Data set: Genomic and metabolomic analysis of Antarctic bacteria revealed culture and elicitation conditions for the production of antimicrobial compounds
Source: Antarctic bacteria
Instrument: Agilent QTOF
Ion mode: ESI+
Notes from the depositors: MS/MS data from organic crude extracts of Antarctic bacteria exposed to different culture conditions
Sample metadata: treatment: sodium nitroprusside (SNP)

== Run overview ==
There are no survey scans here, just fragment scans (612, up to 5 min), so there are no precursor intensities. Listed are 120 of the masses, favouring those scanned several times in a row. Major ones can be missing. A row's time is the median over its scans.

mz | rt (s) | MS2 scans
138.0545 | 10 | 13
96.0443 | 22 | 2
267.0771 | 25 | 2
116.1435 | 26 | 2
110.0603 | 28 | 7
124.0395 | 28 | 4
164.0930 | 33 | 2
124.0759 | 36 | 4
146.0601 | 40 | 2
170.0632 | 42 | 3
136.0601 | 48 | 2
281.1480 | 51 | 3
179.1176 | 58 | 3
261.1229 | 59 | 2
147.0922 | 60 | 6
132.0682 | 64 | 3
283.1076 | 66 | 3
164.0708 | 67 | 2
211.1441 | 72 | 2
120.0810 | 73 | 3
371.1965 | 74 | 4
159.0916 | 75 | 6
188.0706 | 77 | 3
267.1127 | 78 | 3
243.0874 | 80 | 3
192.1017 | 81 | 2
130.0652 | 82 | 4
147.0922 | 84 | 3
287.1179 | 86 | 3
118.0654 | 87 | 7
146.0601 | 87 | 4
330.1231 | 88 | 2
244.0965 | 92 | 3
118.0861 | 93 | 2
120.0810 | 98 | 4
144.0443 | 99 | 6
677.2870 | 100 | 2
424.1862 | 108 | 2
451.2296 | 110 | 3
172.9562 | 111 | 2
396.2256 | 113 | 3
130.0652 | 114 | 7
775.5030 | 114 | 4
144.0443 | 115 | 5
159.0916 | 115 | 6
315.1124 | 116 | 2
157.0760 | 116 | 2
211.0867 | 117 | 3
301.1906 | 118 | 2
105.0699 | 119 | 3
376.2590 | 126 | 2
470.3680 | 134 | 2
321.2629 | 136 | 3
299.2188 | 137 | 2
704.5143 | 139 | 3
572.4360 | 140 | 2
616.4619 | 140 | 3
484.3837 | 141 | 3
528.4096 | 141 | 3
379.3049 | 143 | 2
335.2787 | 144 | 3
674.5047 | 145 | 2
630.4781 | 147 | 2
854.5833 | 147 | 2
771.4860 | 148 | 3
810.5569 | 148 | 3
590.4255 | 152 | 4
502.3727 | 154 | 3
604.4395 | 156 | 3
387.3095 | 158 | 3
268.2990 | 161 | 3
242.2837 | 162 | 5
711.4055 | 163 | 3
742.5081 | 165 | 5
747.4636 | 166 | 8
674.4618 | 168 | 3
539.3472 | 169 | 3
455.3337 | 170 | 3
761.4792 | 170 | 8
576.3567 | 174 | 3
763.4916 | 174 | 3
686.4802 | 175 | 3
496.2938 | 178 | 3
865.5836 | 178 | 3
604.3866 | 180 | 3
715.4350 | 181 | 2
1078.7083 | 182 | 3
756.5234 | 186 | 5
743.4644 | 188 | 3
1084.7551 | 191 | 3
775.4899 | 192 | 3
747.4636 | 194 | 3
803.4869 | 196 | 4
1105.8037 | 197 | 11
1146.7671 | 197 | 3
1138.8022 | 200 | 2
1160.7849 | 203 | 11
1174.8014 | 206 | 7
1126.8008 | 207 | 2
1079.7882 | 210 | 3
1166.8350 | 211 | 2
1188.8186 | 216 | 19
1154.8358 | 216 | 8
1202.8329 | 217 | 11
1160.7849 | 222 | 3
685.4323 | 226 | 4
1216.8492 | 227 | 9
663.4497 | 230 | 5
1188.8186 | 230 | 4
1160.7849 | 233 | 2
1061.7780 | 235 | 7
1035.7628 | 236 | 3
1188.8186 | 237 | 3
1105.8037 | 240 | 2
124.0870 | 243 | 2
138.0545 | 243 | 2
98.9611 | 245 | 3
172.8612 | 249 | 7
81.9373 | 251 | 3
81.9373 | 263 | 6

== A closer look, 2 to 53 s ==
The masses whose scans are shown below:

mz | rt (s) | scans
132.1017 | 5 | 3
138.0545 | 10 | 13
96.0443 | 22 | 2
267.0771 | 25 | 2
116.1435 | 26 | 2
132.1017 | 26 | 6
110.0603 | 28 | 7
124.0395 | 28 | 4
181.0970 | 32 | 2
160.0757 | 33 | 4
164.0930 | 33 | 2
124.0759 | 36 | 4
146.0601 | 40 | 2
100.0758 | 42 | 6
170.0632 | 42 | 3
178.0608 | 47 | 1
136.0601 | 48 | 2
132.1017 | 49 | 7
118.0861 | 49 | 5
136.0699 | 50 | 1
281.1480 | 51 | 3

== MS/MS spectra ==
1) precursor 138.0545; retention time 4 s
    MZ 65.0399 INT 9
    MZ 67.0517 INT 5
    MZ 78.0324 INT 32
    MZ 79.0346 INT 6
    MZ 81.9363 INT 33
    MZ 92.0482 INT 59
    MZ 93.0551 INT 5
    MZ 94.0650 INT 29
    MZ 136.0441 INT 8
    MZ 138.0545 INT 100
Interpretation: Ion formula C7H8NO2+; adduct and structure open. Likely class: Pyridines and derivatives.
Assigned peaks: 138.0545 C7H8NO2+ precursor; 94.0650 C6H8N+; 92.0482 C6H6N+; 78.0324 C5H4N+; 65.0399 C5H5+

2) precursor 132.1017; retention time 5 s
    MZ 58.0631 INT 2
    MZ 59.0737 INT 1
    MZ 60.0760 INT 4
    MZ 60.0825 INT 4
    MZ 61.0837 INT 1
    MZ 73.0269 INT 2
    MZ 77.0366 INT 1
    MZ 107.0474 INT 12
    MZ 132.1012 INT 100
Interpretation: Ion formula C6H14NO2+; adduct and structure open. A better scan would help confirm this.

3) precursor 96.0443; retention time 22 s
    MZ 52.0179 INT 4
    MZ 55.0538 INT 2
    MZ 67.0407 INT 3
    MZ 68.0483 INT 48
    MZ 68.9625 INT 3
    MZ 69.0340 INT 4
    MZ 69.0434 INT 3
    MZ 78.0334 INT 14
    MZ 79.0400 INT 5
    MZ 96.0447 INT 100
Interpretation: C5H6NO+; most likely C5H5NO as [M+H]+. No structure assigned.
Assigned peaks: 96.0447 C5H6NO+ precursor; 78.0334 C5H4N+; 69.0340 C4H5O+; 68.0483 C4H6N+; 52.0179 C3H2N+
Candidates for C5H5NO [M+H]+, with the chance of each: 3-hydroxypyridine, Oc1cccnc1: 0.29; 2-Pyridone, O=c1cccc[nH]1: 0.11; 4-Pyridinol, O=c1cc[nH]cc1: 0.10; none of these: 0.50

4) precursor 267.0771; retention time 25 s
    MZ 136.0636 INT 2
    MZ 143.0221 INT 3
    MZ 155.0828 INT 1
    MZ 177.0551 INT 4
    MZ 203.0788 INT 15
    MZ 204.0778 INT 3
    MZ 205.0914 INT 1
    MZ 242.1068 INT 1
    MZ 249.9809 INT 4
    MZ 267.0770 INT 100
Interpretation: Tentative composition C10H16N2NaO3S+. A better scan would help confirm this.
Assigned peaks: 267.0770 C10H16N2NaO3S+ precursor; 203.0788 C9H12N2NaO2+
Candidates for C10H16N2O3S [M+Na]+, with the chance of each: Cyclo(L-Pro-OMet), C[S+]([O-])CCC1NC(=O)C2CCCN2C1=O: 0.26; none of these: 0.74

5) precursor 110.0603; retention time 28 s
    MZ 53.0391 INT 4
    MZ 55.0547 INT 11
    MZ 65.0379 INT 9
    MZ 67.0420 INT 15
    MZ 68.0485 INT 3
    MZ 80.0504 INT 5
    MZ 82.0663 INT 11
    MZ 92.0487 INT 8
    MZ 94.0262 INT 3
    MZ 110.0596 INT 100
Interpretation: C6H8NO+; most likely C6H7NO as [M+H]+. No structure assigned.
Assigned peaks: 110.0596 C6H8NO+ precursor; 92.0487 C6H6N+; 82.0663 C5H8N+; 80.0504 C5H6N+; 68.0485 C4H6N+; 65.0379 C5H5+; 55.0547 C4H7+; 53.0391 C4H5+

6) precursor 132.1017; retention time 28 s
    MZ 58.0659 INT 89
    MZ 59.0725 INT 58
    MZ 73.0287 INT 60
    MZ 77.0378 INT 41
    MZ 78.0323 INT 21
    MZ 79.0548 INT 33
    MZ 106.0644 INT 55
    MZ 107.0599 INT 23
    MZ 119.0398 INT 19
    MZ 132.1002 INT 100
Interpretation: C6H14NO2+; most likely C6H13NO2 as [M+H]+. No structure assigned.
Assigned peaks: 132.1002 C6H14NO2+ precursor; 79.0548 C6H7+; 73.0287 C3H5O2+; 58.0659 C3H8N+

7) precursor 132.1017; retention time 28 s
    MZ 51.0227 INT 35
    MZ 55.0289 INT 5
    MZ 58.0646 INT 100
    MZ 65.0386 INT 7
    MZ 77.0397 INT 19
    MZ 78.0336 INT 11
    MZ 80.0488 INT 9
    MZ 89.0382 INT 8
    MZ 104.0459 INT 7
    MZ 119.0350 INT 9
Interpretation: C6H14NO2+; most likely C6H13NO2 as [M+H]+. No structure assigned.
Assigned peaks: 80.0488 C5H6N+; 65.0386 C5H5+; 58.0646 C3H8N+; 51.0227 C4H3+
Candidates for C6H13NO2 [M+H]+, with the chance of each: Alanine betaine, CC(C(=O)[O-])[N+](C)(C)C: 0.10; none of these: 0.90

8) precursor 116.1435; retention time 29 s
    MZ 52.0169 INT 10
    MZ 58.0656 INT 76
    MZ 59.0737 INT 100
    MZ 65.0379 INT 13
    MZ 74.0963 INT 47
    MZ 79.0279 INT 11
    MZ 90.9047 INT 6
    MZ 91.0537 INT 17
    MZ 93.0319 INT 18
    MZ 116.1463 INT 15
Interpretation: C7H18N+; most likely C7H17N as [M+H]+. No structure assigned. Likely class: Organonitrogen compounds. A better scan would help confirm this.
Assigned peaks: 74.0963 C4H12N+; 58.0656 C3H8N+
Candidates for C7H17N [M+H]+, with the chance of each: Heptylamine, CCCCCCCN: 0.29; Tuaminoheptane, CCCCCC(C)N: 0.18; methanidyl(dipropyl)azanium, [CH2-][NH+](CCC)CCC: 0.06; CCCN(CC)CC: 0.05; none of these: 0.42

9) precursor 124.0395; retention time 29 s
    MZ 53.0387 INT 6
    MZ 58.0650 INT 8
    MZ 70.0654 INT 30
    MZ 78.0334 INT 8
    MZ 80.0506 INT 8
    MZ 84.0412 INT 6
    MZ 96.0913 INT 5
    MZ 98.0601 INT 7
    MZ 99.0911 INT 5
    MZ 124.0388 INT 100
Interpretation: Ion formula C6H6NO2+; adduct and structure open. A better scan would help confirm this.

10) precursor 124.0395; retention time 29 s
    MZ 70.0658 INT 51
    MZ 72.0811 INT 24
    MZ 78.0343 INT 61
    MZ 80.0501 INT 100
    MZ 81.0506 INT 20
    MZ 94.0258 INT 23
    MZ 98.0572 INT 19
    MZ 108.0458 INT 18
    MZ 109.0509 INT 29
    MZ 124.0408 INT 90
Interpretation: Mass differences fit CO2 to 80.0501, CH2O2 to 78.0343. By mass alone: 80.0501 C5H6N+, 78.0343 C5H4N+.

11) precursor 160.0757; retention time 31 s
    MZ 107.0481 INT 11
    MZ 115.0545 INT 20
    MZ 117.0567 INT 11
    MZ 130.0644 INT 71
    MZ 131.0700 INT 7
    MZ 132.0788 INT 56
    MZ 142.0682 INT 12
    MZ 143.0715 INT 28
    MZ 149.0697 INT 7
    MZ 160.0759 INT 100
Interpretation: Tentatively quinolin-4-ylmethanol, OCc1ccnc2ccccc12 (C10H9NO, [M+H]+). Likely class: Quinolines and derivatives.
Assigned peaks: 160.0759 C10H10NO+ precursor; 132.0788 C9H10N+; 130.0644 C9H8N+; 115.0545 C9H7+; 107.0481 C7H7O+
Candidates for C10H9NO [M+H]+, with the chance of each: quinolin-4-ylmethanol, OCc1ccnc2ccccc12: 0.58; none of these: 0.42

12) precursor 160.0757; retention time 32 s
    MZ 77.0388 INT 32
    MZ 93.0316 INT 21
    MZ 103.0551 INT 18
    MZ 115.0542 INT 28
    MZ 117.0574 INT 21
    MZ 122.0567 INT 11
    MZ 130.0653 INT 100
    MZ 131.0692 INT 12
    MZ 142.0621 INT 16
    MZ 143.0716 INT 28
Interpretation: Tentatively quinolin-4-ylmethanol, OCc1ccnc2ccccc12 (C10H9NO, [M+H]+). Likely class: Quinolines and derivatives.
Assigned peaks: 130.0653 C9H8N+; 115.0542 C9H7+; 103.0551 C8H7+; 93.0316 C6H5O+; 77.0388 C6H5+
Candidates for C10H9NO [M+H]+, with the chance of each: quinolin-4-ylmethanol, OCc1ccnc2ccccc12: 0.54; none of these: 0.46

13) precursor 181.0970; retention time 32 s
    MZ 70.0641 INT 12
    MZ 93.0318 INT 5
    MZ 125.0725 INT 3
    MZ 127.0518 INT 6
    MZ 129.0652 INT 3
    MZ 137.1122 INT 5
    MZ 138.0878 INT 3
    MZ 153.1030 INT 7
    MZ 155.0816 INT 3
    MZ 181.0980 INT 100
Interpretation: Ion formula C9H13N2O2+; adduct and structure open. A better scan would help confirm this.
Assigned peaks: 181.0980 C9H13N2O2+ precursor; 155.0816 C7H11N2O2+; 153.1030 C8H13N2O+; 129.0652 C5H9N2O2+; 93.0318 C6H5O+; 70.0641 C4H8N+

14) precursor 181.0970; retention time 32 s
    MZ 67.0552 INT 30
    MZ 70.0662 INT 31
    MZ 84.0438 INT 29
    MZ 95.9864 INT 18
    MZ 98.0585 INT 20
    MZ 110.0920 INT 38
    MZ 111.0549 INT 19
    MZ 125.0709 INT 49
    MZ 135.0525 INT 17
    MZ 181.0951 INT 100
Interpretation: Tentative composition C9H13N2O2+.
Assigned peaks: 181.0951 C9H13N2O2+ precursor; 125.0709 C6H9N2O+; 111.0549 C5H7N2O+; 98.0585 C5H8NO+; 84.0438 C4H6NO+; 70.0662 C4H8N+; 67.0552 C5H7+

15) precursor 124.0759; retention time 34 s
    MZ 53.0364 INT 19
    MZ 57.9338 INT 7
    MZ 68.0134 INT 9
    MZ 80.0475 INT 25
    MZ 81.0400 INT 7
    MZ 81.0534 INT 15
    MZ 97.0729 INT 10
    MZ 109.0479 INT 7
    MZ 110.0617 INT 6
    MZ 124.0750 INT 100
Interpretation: C7H10NO+; most likely C7H9NO as [M+H]+. No structure assigned.

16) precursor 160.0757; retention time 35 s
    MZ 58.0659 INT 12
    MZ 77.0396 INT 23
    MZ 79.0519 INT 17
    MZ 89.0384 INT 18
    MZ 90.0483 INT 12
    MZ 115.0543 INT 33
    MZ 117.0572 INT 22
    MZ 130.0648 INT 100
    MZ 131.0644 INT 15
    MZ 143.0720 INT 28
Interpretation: Tentatively quinolin-4-ylmethanol, OCc1ccnc2ccccc12 (C10H9NO, [M+H]+). A better scan would help confirm this.
Assigned peaks: 130.0648 C9H8N+; 115.0543 C9H7+; 89.0384 C7H5+; 77.0396 C6H5+
Candidates for C10H9NO [M+H]+, with the chance of each: quinolin-4-ylmethanol, OCc1ccnc2ccccc12: 0.60; none of these: 0.40

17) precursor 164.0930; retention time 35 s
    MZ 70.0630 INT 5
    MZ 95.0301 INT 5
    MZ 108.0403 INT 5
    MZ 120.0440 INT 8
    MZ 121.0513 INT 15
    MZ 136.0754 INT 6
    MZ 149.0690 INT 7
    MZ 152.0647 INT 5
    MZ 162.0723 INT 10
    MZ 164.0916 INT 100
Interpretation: Tentatively 6-dimethylaminopurine, CN(C)c1ncnc2nc[nH]c12 (C7H9N5, [M+H]+).

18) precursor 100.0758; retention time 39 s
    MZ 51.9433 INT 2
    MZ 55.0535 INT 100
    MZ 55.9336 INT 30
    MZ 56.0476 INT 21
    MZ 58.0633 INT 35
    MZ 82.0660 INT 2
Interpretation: C5H10NO+; most likely C5H9NO as [M+H]+. No structure assigned. A better scan would help confirm this.
Assigned peaks: 58.0633 C3H8N+; 55.0535 C4H7+

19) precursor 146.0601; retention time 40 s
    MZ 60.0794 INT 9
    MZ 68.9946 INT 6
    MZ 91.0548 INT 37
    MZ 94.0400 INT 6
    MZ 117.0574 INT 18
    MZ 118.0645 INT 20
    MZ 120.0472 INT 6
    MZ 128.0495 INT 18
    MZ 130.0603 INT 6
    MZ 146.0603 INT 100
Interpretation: Ion formula C9H8NO+; adduct and structure open.
Assigned peaks: 146.0603 C9H8NO+ precursor; 128.0495 C9H6N+; 118.0645 C8H8N+; 91.0548 C7H7+

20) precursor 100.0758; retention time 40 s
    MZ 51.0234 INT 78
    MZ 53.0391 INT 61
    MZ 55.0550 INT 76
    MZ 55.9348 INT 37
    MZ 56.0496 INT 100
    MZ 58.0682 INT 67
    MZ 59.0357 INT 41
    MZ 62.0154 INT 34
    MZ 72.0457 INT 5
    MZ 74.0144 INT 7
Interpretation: Tentative composition C5H10NO+.
Assigned peaks: 72.0457 C3H6NO+; 56.0496 C3H6N+; 55.0550 C4H7+; 53.0391 C4H5+; 51.0234 C4H3+

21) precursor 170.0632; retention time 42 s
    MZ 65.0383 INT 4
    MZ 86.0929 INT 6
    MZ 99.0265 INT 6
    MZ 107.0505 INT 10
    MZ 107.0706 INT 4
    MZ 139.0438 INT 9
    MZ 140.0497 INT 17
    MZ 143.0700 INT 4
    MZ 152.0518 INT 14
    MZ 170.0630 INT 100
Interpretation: C8H12NOS+; most likely C8H11NOS as [M+H]+. No structure assigned.

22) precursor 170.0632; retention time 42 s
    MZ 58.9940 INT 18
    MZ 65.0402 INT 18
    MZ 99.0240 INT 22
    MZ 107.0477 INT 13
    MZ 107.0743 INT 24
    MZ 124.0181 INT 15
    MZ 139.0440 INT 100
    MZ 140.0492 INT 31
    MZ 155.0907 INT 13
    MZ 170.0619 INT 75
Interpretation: C8H12NOS+; most likely C8H11NOS as [M+H]+. No structure assigned.
Assigned peaks: 170.0619 C8H12NOS+ precursor; 107.0477 C7H7O+; 58.9940 C2H3S+
Candidates for C8H11NOS [M+H]+, with the chance of each: ristianol, OCCSCc1ccncc1: 0.10; 2-(2-ethenyl-4-methyl-1,3-thiazol-5-yl)ethanol, C=Cc1nc(C)c(CCO)s1: 0.06; none of these: 0.84

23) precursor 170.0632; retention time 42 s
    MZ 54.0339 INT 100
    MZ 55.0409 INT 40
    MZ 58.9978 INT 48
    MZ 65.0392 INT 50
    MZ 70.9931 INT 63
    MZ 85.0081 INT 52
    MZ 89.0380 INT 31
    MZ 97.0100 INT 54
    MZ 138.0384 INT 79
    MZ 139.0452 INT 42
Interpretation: C8H12NOS+; most likely C8H11NOS as [M+H]+. No structure assigned.
Assigned peaks: 138.0384 C7H8NS+; 97.0100 C5H5S+; 89.0380 C7H5+; 70.9931 C3H3S+; 65.0392 C5H5+; 54.0339 C3H4N+

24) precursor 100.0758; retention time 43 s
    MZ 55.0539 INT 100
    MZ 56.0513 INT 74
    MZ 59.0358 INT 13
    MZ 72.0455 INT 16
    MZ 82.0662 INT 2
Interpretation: Tentative composition C5H10NO+.
Assigned peaks: 72.0455 C3H6NO+; 55.0539 C4H7+

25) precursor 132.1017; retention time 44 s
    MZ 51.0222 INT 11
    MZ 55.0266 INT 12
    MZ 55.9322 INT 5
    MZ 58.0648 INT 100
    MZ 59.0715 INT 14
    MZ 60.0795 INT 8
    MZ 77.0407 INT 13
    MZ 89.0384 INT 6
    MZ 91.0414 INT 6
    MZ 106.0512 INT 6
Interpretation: Ion formula C6H14NO2+; adduct and structure open. A better scan would help confirm this.
Assigned peaks: 60.0795 C3H10N+; 58.0648 C3H8N+; 51.0222 C4H3+

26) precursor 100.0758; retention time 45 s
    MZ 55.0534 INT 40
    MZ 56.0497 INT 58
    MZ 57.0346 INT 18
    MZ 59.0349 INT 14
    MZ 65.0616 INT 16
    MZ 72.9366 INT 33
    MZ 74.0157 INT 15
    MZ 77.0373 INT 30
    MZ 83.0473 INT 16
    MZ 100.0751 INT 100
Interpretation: C5H10NO+; most likely C5H9NO as [M+H]+. No structure assigned.
Assigned peaks: 100.0751 C5H10NO+ precursor; 83.0473 C5H7O+; 57.0346 C3H5O+; 56.0497 C3H6N+; 55.0534 C4H7+

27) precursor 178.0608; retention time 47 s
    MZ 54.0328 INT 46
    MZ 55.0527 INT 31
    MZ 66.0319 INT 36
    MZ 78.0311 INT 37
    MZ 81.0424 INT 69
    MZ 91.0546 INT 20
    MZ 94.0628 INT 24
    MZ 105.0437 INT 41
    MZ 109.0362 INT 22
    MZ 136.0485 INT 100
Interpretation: C8H8N3O2+; most likely C8H7N3O2 as [M+H]+. No structure assigned.

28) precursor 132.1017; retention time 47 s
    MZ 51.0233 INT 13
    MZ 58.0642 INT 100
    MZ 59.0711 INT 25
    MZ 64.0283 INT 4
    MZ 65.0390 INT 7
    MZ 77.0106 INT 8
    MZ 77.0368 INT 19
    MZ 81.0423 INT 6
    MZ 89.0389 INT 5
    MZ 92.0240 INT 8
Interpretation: C6H14NO2+; most likely C6H13NO2 as [M+H]+. No structure assigned. A better scan would help confirm this.
Assigned peaks: 65.0390 C5H5+; 58.0642 C3H8N+; 51.0233 C4H3+

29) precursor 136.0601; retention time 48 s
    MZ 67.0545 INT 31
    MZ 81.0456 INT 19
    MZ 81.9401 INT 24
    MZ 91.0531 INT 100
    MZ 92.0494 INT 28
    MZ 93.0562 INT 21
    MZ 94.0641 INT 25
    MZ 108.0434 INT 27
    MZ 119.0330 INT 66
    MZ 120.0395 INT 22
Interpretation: Mass differences fit NH3 to 119.0330. By mass alone: 67.0545 C5H7+.

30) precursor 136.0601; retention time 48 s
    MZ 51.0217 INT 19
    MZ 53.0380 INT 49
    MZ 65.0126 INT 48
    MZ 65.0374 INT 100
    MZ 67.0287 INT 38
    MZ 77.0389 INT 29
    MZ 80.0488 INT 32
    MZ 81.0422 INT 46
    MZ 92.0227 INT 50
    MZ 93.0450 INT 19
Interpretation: Tentative composition C5H6N5+.

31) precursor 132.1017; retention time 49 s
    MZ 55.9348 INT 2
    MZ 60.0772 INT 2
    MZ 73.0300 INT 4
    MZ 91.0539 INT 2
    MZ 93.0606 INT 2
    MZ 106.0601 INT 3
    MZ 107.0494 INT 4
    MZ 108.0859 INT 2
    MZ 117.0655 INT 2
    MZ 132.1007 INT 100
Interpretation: Tentative composition C6H14NO2+.

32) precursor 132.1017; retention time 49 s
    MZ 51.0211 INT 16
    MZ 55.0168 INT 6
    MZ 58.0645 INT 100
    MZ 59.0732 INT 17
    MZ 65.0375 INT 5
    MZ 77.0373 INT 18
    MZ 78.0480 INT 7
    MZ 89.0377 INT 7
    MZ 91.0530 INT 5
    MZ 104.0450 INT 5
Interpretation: C6H14NO2+; most likely C6H13NO2 as [M+H]+. No structure assigned.
Assigned peaks: 65.0375 C5H5+; 58.0645 C3H8N+; 55.0168 C3H3O+; 51.0211 C4H3+
Candidates, with the chance of each: Alanine betaine, CC(C(=O)[O-])[N+](C)(C)C as [M+H]+: 0.28; (2-methoxy-2-oxoethyl)-trimethylazanium, COC(=O)C[N+](C)(C)C as [M]+: 0.07; Beta-alanine betaine, C[N+](C)(C)CCC(=O)[O-] as [M+H]+: 0.04; (3-hydroxy-2-oxopropyl)-trimethylazanium, C[N+](C)(C)CC(=O)CO as [M]+: 0.04; none of these: 0.57

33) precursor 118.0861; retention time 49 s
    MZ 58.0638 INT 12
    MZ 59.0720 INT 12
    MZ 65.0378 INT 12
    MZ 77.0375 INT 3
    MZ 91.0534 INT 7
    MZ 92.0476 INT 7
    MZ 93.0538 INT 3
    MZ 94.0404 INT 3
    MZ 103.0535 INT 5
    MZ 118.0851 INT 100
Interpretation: Ion formula C5H12NO2+; adduct and structure open.

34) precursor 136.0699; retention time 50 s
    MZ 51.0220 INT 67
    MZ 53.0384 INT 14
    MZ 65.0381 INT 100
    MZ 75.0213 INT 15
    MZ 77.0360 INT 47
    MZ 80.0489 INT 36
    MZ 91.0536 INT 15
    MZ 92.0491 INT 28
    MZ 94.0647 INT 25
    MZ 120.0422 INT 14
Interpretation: Not annotated.

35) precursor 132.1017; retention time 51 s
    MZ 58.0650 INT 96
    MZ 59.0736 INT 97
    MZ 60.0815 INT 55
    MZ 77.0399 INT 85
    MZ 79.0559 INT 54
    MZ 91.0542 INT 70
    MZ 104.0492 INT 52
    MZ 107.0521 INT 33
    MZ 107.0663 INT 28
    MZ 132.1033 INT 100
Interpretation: By mass alone: 60.0815 C3H10N+, 58.0650 C3H8N+. Tentative formulas, best first: C6H14NO2+ 0.08.

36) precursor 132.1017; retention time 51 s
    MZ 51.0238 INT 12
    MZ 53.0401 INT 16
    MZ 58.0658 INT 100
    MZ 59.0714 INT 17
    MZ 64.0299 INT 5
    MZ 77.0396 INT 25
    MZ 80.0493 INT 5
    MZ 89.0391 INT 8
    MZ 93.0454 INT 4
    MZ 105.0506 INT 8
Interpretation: C6H14NO2+; most likely C6H13NO2 as [M+H]+. No structure assigned.
Assigned peaks: 80.0493 C5H6N+; 58.0658 C3H8N+; 51.0238 C4H3+
Candidates, with the chance of each: Alanine betaine, CC(C(=O)[O-])[N+](C)(C)C as [M+H]+: 0.28; (2-methoxy-2-oxoethyl)-trimethylazanium, COC(=O)C[N+](C)(C)C as [M]+: 0.07; Beta-alanine betaine, C[N+](C)(C)CCC(=O)[O-] as [M+H]+: 0.04; (3-hydroxy-2-oxopropyl)-trimethylazanium, C[N+](C)(C)CC(=O)CO as [M]+: 0.04; none of these: 0.57

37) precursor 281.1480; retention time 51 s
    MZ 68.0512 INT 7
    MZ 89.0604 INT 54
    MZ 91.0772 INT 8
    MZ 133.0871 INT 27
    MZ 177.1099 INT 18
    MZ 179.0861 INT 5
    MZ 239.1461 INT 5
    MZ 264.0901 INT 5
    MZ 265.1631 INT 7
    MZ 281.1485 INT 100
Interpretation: Tentative composition C14H21N2O4+.

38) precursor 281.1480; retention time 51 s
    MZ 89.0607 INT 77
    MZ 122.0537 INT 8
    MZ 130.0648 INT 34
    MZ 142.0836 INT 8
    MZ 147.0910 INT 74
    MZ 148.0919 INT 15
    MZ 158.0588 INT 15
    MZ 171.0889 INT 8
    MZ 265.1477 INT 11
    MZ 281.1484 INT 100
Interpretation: By mass alone: 130.0648 C9H8N+, 89.0607 C4H9O2+. Tentative formulas, best first: C14H21N2O4+ 0.14.

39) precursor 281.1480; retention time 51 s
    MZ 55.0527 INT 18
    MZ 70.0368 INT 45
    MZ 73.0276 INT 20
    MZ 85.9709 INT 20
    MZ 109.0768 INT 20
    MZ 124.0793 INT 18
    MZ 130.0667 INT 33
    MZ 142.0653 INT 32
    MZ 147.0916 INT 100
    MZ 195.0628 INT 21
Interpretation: By mass alone: 109.0768 C6H9N2+, 73.0276 C3H5O2+, 55.0527 C4H7+.

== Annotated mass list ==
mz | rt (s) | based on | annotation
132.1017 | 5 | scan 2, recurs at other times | probably C6H14NO2+ (perhaps background, or a peak's tail)
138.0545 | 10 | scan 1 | C7H8NO2+
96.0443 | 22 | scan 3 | probably C5H5NO [M+H]+
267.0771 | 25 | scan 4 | tentatively C10H16N2NaO3S+
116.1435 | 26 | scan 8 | probably C7H17N [M+H]+
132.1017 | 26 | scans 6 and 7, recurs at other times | probably C6H13NO2 [M+H]+ (perhaps background, or a peak's tail)
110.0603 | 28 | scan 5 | probably C6H7NO [M+H]+
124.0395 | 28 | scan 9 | probably C6H6NO2+
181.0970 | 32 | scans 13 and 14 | probably C9H13N2O2+
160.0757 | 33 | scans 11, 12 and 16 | tentatively quinolin-4-ylmethanol, C10H9NO [M+H]+
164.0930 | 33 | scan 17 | tentatively 6-dimethylaminopurine, C7H9N5 [M+H]+
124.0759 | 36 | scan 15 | probably C7H9NO [M+H]+
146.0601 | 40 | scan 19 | C9H8NO+
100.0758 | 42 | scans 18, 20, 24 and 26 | probably C5H9NO [M+H]+
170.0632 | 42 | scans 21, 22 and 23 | probably C8H11NOS [M+H]+
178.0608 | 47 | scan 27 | probably C8H7N3O2 [M+H]+
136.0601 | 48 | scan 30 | tentatively C5H6N5+
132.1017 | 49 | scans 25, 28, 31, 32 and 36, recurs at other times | probably C6H13NO2 [M+H]+ (perhaps background, or a peak's tail)
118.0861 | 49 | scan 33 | probably C5H12NO2+
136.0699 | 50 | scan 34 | unknown
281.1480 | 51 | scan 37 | tentatively C14H21N2O4+